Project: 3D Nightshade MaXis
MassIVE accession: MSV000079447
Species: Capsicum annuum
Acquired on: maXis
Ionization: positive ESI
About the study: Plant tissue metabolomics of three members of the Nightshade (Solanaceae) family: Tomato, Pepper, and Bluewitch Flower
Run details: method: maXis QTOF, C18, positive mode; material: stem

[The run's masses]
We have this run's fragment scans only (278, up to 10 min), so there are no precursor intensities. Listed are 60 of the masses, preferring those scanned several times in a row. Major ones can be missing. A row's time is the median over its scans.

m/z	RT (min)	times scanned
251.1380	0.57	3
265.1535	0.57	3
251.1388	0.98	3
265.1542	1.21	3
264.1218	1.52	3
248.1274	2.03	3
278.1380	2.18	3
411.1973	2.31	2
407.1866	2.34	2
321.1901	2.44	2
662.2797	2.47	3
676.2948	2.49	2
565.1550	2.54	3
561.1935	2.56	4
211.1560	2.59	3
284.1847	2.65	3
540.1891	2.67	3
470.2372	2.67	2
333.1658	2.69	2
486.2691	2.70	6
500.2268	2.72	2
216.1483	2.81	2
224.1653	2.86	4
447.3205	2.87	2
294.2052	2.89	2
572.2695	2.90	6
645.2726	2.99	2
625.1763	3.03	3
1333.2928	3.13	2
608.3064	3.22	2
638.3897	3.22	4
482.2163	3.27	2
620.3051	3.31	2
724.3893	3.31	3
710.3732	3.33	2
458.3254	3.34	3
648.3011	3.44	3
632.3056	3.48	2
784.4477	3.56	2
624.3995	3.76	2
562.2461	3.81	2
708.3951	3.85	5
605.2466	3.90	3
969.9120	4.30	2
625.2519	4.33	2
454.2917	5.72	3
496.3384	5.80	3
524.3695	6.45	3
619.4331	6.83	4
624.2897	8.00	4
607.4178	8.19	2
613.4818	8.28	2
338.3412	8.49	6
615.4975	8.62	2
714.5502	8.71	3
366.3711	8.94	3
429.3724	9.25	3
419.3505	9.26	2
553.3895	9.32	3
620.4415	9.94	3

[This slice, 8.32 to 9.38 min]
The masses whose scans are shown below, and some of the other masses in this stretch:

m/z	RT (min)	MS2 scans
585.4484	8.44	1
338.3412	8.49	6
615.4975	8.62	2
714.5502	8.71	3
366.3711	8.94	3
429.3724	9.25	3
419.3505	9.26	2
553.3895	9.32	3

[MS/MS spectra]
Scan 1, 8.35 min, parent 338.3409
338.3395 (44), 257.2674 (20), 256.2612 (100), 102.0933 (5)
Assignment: Ion formula C22H44NO+; adduct and structure open. This scan alone may not settle the call.

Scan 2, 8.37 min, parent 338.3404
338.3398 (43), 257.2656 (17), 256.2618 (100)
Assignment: Ion formula C22H44NO+; adduct and structure open. This scan alone may not settle the call.

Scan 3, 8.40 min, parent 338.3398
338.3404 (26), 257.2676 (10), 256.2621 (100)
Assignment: [M+H]+ of C22H43NO; probably N-cyclohexylhexadecanamide, CCCCCCCCCCCCCCCC(=O)NC1CCCCC1 or a near isomer.
Peaks:
  256.2621 C16H34NO+ (C6H10 lost)
  338.3404 C22H44NO+ (precursor)

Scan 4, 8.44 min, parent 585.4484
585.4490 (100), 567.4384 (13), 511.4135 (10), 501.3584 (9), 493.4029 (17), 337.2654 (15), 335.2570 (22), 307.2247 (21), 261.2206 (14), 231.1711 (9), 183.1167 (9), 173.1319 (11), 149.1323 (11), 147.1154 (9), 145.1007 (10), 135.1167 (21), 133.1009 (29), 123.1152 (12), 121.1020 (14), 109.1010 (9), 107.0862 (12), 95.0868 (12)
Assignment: Best ion formula, uncertain: C37H61O5+.
Peaks:
  107.0862 C8H11+
  109.1010 C8H13+
  121.1020 C9H13+
  133.1009 C10H13+
  135.1167 C10H15+
  145.1007 C11H13+
  149.1323 C11H17+
  173.1319 C13H17+
  183.1167 C14H15+
  261.2206 C18H29O+
  335.2570 C21H35O3+
  493.4029 C34H53O2+ (C3H8O3 lost)
  501.3584 C31H49O5+ (C6H12 lost)
  511.4135 C34H55O3+ (C3H6O2 lost)
  567.4384 C37H59O4+ (H2O lost)
  585.4490 C37H61O5+ (precursor)

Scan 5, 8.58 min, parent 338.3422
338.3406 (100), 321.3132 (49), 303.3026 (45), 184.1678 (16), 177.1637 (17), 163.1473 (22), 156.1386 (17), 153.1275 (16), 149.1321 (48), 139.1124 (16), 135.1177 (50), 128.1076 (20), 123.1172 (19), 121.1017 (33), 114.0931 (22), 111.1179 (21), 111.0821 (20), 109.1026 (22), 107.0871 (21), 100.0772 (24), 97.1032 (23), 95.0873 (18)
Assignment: Ion formula C22H44NO+; adduct and structure open. This scan alone may not settle the call.

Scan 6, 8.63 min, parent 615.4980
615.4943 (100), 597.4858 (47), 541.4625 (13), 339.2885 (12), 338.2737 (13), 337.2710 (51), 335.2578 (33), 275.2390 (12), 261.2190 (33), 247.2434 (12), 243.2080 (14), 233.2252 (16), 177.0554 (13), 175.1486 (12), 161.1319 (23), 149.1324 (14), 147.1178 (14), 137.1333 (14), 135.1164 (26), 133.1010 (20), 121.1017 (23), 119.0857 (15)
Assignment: Ion formula C39H67O5+; adduct and structure open.
Peaks:
  119.0857 C9H11+
  121.1017 C9H13+
  133.1010 C10H13+
  135.1164 C10H15+
  137.1333 C10H17+
  147.1178 C11H15+
  149.1324 C11H17+
  161.1319 C12H17+
  175.1486 C13H19+
  177.0554 C10H9O3+
  233.2252 C17H29+
  247.2434 C18H31+
  335.2578 C21H35O3+
  339.2885 C21H39O3+
  541.4625 C36H61O3+ (C3H6O2 lost)
  597.4858 C39H65O4+ (H2O lost)
  615.4943 C39H67O5+ (precursor)

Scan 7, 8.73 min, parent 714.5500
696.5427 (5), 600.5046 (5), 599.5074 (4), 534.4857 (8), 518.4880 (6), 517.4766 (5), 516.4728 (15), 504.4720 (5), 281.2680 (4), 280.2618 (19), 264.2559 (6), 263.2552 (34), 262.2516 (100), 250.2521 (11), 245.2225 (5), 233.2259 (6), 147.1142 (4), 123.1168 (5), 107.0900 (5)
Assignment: A weak lead: HexCer 34:2;O3, C40H75NO9, [M+H]+.
Peaks:
  123.1168 C9H15+
  233.2259 C17H29+
  250.2521 C17H32N+
  262.2516 C18H32N+
  280.2618 C18H34NO+
  534.4857 C34H64NO3+
  696.5427 C40H74NO8+ (H2O lost)

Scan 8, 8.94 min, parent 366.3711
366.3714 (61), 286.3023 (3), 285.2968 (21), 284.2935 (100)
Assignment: [M+H]+ of C24H47NO; a weak lead is N-cyclohexyloctadecanamide, CCCCCCCCCCCCCCCCCC(=O)NC1CCCCC1 or something close to it.
Peaks:
  284.2935 C18H38NO+ (C6H10 lost)
  366.3714 C24H48NO+ (precursor)

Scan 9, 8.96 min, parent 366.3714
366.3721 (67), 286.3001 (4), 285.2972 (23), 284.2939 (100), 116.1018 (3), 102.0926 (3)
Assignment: C24H48NO+; most likely C24H47NO as [M+H]+. No structure assigned. This scan alone may not settle the call.
Possible structures for C24H47NO [M+H]+ (probability):
  42% N-cyclohexyloctadecanamide, CCCCCCCCCCCCCCCCCC(=O)NC1CCCCC1
  3% 2-heptadecyl-4,6,6-trimethyl-4,5-dihydro-1,3-oxazine, CCCCCCCCCCCCCCCCCC1=NC(C)CC(C)(C)O1
  55% something else
Peaks:
  284.2939 C18H38NO+ (C6H10 lost)
  366.3721 C24H48NO+ (precursor)

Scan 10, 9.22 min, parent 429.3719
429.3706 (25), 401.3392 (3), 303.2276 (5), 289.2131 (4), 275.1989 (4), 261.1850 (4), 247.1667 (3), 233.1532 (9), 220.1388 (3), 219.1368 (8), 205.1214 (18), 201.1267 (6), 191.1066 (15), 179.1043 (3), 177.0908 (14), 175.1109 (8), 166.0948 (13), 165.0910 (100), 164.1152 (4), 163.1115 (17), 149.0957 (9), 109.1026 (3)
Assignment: Ion formula C29H49O2+; adduct and structure open.
Peaks:
  149.0957 C10H13O+
  163.1115 C11H15O+
  165.0910 C10H13O2+
  175.1109 C12H15O+
  177.0908 C11H13O2+
  191.1066 C12H15O2+
  201.1267 C14H17O+
  205.1214 C13H17O2+
  219.1368 C14H19O2+
  233.1532 C15H21O2+
  429.3706 C29H49O2+ (precursor)

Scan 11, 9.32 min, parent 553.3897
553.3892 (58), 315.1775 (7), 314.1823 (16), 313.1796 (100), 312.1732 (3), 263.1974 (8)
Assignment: C30H58NaO5S+; most likely C30H58O5S as [M+Na]+. No structure assigned.
Possible structures for C30H58O5S [M+Na]+ (probability):
  37% Didodecyl 3,3'-sulphinylbispropionate, CCCCCCCCCCCCOC(=O)CC[S+]([O-])CCC(=O)OCCCCCCCCCCCC
  63% something else
Peaks:
  263.1974 C15H28NaO2+
  313.1796 C15H30NaO3S+
  553.3892 C30H58NaO5S+ (precursor)

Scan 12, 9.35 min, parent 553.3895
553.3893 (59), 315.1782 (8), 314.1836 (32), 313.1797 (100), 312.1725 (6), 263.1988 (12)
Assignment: C30H58NaO5S+; most likely C30H58O5S as [M+Na]+. No structure assigned.
Possible structures for C30H58O5S [M+Na]+ (probability):
  37% Didodecyl 3,3'-sulphinylbispropionate, CCCCCCCCCCCCOC(=O)CC[S+]([O-])CCC(=O)OCCCCCCCCCCCC
  63% something else
Peaks:
  263.1988 C15H28NaO2+
  313.1797 C15H30NaO3S+
  553.3893 C30H58NaO5S+ (precursor)

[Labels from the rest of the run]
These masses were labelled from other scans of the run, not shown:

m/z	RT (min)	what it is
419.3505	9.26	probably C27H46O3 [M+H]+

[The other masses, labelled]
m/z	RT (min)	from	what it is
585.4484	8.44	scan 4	tentatively C37H61O5+
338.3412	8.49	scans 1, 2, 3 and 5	likely N-cyclohexylhexadecanamide or an isomer, C22H43NO [M+H]+, usually a lab contaminant
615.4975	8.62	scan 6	C39H67O5+
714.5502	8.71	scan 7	tentatively HexCer 34:2;O3, C40H75NO9 [M+H]+
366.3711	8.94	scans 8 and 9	tentatively N-cyclohexyloctadecanamide or an isomer, C24H47NO [M+H]+, usually a lab contaminant
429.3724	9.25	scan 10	C29H49O2+
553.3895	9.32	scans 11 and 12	probably C30H58O5S [M+Na]+